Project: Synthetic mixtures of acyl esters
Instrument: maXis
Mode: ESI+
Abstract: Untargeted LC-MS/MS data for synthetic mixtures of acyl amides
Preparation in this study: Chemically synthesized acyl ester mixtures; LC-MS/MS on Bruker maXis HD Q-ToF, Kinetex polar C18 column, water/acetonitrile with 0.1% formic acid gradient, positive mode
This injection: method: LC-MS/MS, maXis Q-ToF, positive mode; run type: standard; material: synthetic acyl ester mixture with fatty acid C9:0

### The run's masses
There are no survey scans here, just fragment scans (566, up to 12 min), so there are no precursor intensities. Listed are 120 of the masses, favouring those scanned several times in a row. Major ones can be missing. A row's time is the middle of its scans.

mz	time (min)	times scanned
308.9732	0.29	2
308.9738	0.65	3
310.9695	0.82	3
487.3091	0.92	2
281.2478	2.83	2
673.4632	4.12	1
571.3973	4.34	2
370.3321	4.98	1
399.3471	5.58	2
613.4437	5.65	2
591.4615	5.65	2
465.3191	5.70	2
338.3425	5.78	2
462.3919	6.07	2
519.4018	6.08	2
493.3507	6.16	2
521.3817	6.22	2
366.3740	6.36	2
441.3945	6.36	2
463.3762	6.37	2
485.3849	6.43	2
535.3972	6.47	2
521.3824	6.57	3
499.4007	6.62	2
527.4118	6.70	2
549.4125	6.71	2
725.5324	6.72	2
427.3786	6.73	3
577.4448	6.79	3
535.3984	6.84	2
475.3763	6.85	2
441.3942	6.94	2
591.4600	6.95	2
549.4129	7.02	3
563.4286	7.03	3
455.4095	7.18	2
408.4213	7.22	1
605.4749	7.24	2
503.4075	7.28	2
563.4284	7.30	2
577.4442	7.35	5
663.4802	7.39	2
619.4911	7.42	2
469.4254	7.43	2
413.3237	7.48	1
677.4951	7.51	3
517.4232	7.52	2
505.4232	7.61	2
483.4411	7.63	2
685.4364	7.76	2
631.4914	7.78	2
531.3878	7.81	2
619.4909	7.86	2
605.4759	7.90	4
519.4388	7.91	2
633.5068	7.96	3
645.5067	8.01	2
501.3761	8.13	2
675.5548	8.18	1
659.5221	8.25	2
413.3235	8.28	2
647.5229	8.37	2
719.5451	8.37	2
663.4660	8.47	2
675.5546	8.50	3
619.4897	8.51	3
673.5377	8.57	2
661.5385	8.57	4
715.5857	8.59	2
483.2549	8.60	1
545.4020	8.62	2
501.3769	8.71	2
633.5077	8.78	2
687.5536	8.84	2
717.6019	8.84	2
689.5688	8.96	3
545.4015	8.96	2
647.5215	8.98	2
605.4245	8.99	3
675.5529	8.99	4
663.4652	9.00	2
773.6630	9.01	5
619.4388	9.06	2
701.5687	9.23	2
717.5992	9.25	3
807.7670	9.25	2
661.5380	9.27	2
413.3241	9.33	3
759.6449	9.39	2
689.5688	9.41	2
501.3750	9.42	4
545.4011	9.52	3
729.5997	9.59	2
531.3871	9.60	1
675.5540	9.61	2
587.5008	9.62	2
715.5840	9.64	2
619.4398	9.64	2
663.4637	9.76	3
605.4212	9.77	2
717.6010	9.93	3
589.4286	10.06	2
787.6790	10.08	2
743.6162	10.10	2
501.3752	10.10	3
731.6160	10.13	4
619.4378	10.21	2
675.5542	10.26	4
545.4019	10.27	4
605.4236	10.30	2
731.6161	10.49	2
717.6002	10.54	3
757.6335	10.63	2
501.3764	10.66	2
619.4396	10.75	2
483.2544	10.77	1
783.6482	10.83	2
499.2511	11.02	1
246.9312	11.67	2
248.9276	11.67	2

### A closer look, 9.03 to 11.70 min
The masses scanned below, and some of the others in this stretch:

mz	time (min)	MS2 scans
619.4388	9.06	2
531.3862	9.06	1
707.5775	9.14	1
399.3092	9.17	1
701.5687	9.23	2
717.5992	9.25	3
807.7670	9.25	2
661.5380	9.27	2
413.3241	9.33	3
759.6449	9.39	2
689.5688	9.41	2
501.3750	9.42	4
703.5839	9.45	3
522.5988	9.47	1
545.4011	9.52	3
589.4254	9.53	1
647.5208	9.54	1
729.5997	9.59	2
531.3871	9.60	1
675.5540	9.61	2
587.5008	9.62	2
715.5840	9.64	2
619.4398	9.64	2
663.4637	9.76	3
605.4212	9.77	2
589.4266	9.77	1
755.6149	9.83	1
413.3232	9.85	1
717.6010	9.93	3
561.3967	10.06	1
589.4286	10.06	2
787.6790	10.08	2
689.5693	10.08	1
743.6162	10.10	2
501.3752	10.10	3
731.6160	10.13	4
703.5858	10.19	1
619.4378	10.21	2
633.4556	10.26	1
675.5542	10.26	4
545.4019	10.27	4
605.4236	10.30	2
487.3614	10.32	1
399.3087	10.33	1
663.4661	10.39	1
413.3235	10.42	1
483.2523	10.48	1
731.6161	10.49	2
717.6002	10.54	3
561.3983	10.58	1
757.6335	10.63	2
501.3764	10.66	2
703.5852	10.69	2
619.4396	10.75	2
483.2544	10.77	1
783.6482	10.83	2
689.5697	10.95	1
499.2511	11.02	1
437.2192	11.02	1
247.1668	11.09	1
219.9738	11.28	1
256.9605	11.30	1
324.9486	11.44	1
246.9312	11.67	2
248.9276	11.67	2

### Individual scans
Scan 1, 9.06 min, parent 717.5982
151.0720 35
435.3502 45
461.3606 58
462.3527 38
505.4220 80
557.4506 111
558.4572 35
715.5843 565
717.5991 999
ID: Best ion formula, uncertain: C43H82NaO6+. A better scan would help confirm this.

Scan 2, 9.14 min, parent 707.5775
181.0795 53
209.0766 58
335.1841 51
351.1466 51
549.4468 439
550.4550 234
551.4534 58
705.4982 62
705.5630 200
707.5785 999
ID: Candidate ion formulas, none certain: C38H79N2O9+ 0.10.

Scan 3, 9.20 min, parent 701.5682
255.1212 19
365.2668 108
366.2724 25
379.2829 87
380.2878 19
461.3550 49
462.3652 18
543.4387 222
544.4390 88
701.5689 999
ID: Best ion formula, uncertain: C42H78NaO6+.
Assigned peaks: 255.1212: C11H20NaO5+; 365.2668: C20H38NaO4+; 543.4387: C33H60NaO4+ (C9H18O2 lost); 701.5689: C42H78NaO6+ precursor

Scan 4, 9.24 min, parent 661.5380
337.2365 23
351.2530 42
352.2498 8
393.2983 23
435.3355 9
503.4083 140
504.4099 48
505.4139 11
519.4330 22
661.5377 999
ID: Likely formula C39H74O6 ([M+Na]+, ion C39H74NaO6+). Estimated probability 0.86. Class: Glycerolipids. A better scan would help confirm this.
Assigned peaks: 337.2365: C20H33O4+; 351.2530: C21H35O4+; 393.2983: C22H42NaO4+; 503.4083: C30H56NaO4+ (C9H18O2 lost); 661.5377: C39H74NaO6+ precursor

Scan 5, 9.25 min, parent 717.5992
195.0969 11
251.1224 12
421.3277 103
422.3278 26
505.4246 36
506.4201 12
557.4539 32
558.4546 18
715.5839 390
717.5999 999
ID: Best ion formula, uncertain: C43H82NaO6+. A better scan would help confirm this.

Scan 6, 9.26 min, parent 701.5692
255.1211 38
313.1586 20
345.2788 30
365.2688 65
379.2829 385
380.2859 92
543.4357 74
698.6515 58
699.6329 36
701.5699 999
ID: Best ion formula, uncertain: C42H78NaO6+.
Assigned peaks: 255.1211: C11H20NaO5+; 345.2788: C23H37O2+; 365.2688: C22H37O4+; 379.2829: C21H40NaO4+; 701.5699: C42H78NaO6+ precursor

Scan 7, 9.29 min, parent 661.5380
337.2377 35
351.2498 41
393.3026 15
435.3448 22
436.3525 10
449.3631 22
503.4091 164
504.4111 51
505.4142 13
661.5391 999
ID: Best ion formula, uncertain: C39H74NaO6+. A better scan would help confirm this.

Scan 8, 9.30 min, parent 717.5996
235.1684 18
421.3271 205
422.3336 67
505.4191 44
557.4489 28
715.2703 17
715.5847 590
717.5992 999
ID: Best ion formula, uncertain: C43H82NaO6+. A better scan would help confirm this.

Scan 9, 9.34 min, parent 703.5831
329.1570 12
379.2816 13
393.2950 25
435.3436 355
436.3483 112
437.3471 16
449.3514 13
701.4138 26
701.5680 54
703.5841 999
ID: Best ion formula, uncertain: C42H80NaO6+.
Assigned peaks: 435.3436: C25H48NaO4+; 703.5841: C42H80NaO6+ precursor

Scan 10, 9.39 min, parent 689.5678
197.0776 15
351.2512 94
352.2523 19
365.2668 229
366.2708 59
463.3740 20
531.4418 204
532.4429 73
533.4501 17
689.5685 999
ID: Best ion formula, uncertain: C41H78NaO6+. A better scan would help confirm this.

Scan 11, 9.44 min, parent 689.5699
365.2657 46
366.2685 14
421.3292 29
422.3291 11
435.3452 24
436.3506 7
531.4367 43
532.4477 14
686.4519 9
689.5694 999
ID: Best ion formula, uncertain: C41H78NaO6+.
Assigned peaks: 365.2657: C20H38NaO4+; 421.3292: C24H46NaO4+; 435.3452: C25H48NaO4+; 531.4367: C32H60NaO4+ (C9H18O2 lost)

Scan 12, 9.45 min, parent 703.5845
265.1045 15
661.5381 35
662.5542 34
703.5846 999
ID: Best ion formula, uncertain: C42H80NaO6+.
Assigned peaks: 265.1045: C12H18NaO5+; 661.5381: C39H74NaO6+ (C3H6 lost); 703.5846: C42H80NaO6+ precursor

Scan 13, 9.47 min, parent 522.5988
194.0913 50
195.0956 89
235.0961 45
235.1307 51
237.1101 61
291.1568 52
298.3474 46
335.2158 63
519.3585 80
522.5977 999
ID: Best ion formula, uncertain: C36H76N+. A better scan would help confirm this.

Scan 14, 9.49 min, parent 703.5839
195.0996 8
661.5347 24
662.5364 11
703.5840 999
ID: Composition C42H80NaO6+; not identified further. A better scan would help confirm this.

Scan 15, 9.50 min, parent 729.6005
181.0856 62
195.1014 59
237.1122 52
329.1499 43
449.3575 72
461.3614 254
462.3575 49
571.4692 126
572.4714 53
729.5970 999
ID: Likely formula C44H82O6 ([M+Na]+, ion C44H82NaO6+). Estimated probability 0.76. Class: Glycerolipids. A better scan would help confirm this.
Assigned peaks: 181.0856: C10H13O3+; 195.1014: C11H15O3+; 237.1122: C13H17O4+; 571.4692: C35H64NaO4+ (C9H18O2 lost); 729.5970: C44H82NaO6+ precursor

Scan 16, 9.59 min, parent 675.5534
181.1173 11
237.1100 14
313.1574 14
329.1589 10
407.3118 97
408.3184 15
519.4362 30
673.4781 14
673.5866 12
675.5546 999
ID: Likely formula C40H76O6 ([M+Na]+, ion C40H76NaO6+). Estimated probability 0.85. Class: Glycerolipids. A better scan would help confirm this.
Assigned peaks: 237.1100: C11H18NaO4+; 407.3118: C23H44NaO4+; 675.5546: C40H76NaO6+ precursor

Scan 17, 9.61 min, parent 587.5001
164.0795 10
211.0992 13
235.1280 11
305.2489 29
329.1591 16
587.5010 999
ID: Best ion formula, uncertain: C36H68NaO4+. A better scan would help confirm this.

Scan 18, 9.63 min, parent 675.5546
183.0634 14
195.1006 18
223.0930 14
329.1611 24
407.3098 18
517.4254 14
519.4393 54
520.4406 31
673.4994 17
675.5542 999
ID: Composition C40H76NaO6+; not identified further. A better scan would help confirm this.

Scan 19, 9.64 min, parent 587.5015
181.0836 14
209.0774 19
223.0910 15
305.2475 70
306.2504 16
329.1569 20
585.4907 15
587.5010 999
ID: Best ion formula, uncertain: C36H68NaO4+.

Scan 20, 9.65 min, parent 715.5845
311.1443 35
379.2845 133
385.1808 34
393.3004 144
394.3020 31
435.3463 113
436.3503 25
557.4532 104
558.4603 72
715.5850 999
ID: Best ion formula, uncertain: C43H80NaO6+.
Assigned peaks: 379.2845: C23H39O4+; 393.3004: C24H41O4+; 435.3463: C27H47O4+; 557.4532: C34H62NaO4+ (C9H18O2 lost); 715.5850: C43H80NaO6+ precursor

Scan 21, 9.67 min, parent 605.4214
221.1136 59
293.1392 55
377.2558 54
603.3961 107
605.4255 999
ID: Best ion formula, uncertain: C35H58N4NaOS+. A better scan would help confirm this.

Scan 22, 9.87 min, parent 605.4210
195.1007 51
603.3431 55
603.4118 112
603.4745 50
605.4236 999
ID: Best ion formula, uncertain: C35H58N4NaOS+. A better scan would help confirm this.

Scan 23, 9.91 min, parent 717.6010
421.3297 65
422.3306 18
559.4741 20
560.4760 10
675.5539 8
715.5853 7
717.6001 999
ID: Best ion formula, uncertain: C43H82NaO6+. Estimated probability 0.71.
Assigned peaks: 675.5539: C40H76NaO6+ (C3H6 lost); 717.6001: C43H82NaO6+ precursor

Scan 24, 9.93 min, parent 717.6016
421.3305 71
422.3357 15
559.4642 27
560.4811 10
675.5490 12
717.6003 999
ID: Best ion formula, uncertain: C43H82NaO6+. A better scan would help confirm this. Estimated probability 0.69.
Assigned peaks: 421.3305: C26H45O4+; 717.6003: C43H82NaO6+ precursor

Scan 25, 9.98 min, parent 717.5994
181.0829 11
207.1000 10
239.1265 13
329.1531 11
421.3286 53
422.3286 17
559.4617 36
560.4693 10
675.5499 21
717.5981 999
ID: Composition C43H82NaO6+; not identified further. A better scan would help confirm this.

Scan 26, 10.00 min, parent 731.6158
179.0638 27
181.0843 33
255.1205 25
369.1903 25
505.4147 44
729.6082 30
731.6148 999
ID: Best ion formula, uncertain: C44H84NaO6+. A better scan would help confirm this.

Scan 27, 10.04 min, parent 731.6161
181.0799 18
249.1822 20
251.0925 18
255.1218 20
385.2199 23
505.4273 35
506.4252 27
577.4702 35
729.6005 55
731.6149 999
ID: Best ion formula, uncertain: C44H84NaO6+. A better scan would help confirm this.

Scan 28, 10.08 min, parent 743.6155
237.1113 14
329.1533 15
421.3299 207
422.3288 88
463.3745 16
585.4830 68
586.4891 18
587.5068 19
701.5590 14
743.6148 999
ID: Best ion formula, uncertain: C45H84NaO6+.
Assigned peaks: 237.1113: C13H17O4+; 463.3745: C27H52NaO4+; 743.6148: C45H84NaO6+ precursor

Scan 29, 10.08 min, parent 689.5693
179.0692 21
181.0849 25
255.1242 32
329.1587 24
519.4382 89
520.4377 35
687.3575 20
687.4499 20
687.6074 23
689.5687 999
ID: Best ion formula, uncertain: C41H78NaO6+. A better scan would help confirm this.

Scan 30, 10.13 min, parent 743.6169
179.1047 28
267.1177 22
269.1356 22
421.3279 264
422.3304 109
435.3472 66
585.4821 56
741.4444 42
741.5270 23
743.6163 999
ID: Best ion formula, uncertain: C45H84NaO6+.
Assigned peaks: 179.1047: C9H16NaO2+; 269.1356: C12H22NaO5+; 421.3279: C24H46NaO4+; 435.3472: C27H47O4+; 743.6163: C45H84NaO6+ precursor

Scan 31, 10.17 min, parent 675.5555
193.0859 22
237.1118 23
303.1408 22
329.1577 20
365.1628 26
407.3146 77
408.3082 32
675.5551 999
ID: Best ion formula, uncertain: C40H76NaO6+. A better scan would help confirm this. Estimated probability 0.82.
Assigned peaks: 193.0859: C11H13O3+; 237.1118: C13H17O4+; 675.5551: C40H76NaO6+ precursor

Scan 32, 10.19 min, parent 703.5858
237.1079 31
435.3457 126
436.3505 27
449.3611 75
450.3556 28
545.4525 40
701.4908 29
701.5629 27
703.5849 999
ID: Best ion formula, uncertain: C42H80NaO6+.
Assigned peaks: 545.4525: C33H62NaO4+ (C9H18O2 lost); 703.5849: C42H80NaO6+ precursor

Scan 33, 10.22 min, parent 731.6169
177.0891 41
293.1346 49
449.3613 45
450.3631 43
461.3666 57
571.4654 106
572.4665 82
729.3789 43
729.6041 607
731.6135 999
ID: Best ion formula, uncertain: C44H84NaO6+.

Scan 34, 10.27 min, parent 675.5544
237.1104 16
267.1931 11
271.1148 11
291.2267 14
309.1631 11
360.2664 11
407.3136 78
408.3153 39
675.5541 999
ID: Best ion formula, uncertain: C40H76NaO6+. A better scan would help confirm this. Estimated probability 0.80.
Assigned peaks: 237.1104: C11H18NaO4+; 267.1931: C14H28NaO3+; 271.1148: C11H20NaO6+; 360.2664: C23H36O3+•; 407.3136: C23H44NaO4+; 675.5541: C40H76NaO6+ precursor

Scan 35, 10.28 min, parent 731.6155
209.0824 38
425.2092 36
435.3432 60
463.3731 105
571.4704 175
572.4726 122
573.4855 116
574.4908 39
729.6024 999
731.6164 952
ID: Best ion formula, uncertain: C44H84NaO6+. A better scan would help confirm this.

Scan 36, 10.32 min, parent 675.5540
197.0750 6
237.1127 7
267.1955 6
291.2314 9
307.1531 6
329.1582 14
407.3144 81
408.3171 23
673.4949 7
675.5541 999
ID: Best ion formula, uncertain: C40H76NaO6+. A better scan would help confirm this. Estimated probability 0.81.
Assigned peaks: 237.1127: C13H17O4+; 267.1955: C16H27O3+; 291.2314: C19H31O2+; 675.5541: C40H76NaO6+ precursor

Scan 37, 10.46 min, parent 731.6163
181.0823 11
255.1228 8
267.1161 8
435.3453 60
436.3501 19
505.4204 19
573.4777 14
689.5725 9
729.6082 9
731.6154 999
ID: Best ion formula, uncertain: C44H84NaO6+.

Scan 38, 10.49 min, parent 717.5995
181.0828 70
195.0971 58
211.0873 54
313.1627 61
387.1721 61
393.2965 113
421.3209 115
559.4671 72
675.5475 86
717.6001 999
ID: Best ion formula, uncertain: C43H82NaO6+. A better scan would help confirm this.

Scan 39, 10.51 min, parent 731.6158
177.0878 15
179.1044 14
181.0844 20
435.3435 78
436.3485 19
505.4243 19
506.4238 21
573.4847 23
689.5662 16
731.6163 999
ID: Best ion formula, uncertain: C44H84NaO6+. A better scan would help confirm this. Estimated probability 0.69.
Assigned peaks: 177.0878: C9H14NaO2+; 179.1044: C9H16NaO2+; 181.0844: C8H14NaO3+; 435.3435: C25H48NaO4+; 573.4847: C35H66NaO4+ (C9H18O2 lost); 731.6163: C44H84NaO6+ precursor

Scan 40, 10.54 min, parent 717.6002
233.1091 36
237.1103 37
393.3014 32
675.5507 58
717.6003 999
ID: Best ion formula, uncertain: C43H82NaO6+. A better scan would help confirm this.

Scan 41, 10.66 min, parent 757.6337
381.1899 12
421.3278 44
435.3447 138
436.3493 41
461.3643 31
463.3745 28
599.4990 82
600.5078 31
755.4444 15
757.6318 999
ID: Best ion formula, uncertain: C46H86NaO6+.
Assigned peaks: 421.3278: C24H46NaO4+; 435.3447: C25H48NaO4+; 463.3745: C27H52NaO4+; 599.4990: C37H68NaO4+ (C9H18O2 lost); 757.6318: C46H86NaO6+ precursor

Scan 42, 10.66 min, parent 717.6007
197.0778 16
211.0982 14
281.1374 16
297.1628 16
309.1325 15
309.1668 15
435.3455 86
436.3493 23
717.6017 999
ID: Best ion formula, uncertain: C43H82NaO6+. Estimated probability 0.73.
Assigned peaks: 197.0778: C8H14NaO4+; 309.1668: C15H26NaO5+; 717.6017: C43H82NaO6+ precursor

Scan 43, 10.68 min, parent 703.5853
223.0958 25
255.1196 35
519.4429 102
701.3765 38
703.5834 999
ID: Best ion formula, uncertain: C42H80NaO6+. A better scan would help confirm this.

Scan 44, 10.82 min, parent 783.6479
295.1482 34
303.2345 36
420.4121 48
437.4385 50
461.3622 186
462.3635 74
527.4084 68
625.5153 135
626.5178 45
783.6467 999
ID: Best ion formula, uncertain: C50H87O6+. A better scan would help confirm this.

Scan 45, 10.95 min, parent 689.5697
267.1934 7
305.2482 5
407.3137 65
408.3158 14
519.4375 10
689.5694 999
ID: Best ion formula, uncertain: C41H78NaO6+. Estimated probability 0.59. Class: Glycerolipids.
Assigned peaks: 267.1934: C14H28NaO3+; 305.2482: C20H33O2+; 407.3137: C23H44NaO4+; 519.4375: C31H60NaO4+ (C10H18O2 lost); 689.5694: C41H78NaO6+ precursor

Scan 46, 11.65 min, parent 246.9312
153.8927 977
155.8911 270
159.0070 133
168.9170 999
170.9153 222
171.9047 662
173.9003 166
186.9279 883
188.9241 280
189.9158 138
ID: Likely inorganic or metal-containing ion. Estimated probability 0.80.

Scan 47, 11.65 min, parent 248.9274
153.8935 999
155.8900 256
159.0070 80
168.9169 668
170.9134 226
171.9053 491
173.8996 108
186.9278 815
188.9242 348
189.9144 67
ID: Likely inorganic or metal-containing ion. Estimated probability 0.80.

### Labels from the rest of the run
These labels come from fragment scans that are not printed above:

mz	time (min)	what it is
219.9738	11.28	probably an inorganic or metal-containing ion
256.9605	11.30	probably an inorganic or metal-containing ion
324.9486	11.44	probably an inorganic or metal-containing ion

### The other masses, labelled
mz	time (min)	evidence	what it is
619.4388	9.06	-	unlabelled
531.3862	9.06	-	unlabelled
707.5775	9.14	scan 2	unlabelled
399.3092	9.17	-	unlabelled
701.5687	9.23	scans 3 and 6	tentatively C42H78NaO6+
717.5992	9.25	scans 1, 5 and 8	tentatively C43H82NaO6+
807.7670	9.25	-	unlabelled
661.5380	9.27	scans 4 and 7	probably C39H74O6 [M+Na]+
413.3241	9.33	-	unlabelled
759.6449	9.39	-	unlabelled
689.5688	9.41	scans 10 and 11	tentatively C41H78NaO6+
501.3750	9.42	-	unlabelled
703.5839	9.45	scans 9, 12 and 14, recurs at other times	tentatively C42H80NaO6+ (perhaps background, or a peak's tail)
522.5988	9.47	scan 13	tentatively C36H76N+
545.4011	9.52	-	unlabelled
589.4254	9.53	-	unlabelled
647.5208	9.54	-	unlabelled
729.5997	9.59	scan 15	probably C44H82O6 [M+Na]+
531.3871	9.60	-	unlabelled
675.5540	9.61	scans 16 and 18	probably C40H76O6 [M+Na]+
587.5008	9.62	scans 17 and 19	tentatively C36H68NaO4+
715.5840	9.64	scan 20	tentatively C43H80NaO6+
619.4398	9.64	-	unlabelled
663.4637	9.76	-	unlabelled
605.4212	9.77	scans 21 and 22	tentatively C35H58N4NaOS+
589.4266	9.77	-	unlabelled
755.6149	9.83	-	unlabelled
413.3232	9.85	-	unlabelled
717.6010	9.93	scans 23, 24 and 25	tentatively C43H82NaO6+
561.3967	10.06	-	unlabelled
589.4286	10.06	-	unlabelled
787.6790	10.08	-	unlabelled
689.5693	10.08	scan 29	tentatively C41H78NaO6+
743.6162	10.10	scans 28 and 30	tentatively C45H84NaO6+
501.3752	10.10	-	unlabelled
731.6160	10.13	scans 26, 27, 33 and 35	tentatively C44H84NaO6+
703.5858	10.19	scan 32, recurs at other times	tentatively C42H80NaO6+ (perhaps background, or a peak's tail)
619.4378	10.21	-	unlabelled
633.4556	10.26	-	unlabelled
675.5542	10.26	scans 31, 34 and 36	tentatively C40H76NaO6+
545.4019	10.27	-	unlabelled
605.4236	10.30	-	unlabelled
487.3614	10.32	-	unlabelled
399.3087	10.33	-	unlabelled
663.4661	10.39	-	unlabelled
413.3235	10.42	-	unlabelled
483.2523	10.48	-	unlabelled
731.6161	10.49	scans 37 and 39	tentatively C44H84NaO6+
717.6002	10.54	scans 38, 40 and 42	tentatively C43H82NaO6+
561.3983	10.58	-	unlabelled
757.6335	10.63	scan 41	tentatively C46H86NaO6+
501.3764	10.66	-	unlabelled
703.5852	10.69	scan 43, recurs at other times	tentatively C42H80NaO6+ (perhaps background, or a peak's tail)
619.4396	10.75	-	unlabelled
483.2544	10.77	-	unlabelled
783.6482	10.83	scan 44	tentatively C50H87O6+
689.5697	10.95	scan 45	tentatively C41H78NaO6+
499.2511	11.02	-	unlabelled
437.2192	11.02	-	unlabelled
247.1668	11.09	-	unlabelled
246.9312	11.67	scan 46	probably an inorganic or metal-containing ion
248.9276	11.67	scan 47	probably an inorganic or metal-containing ion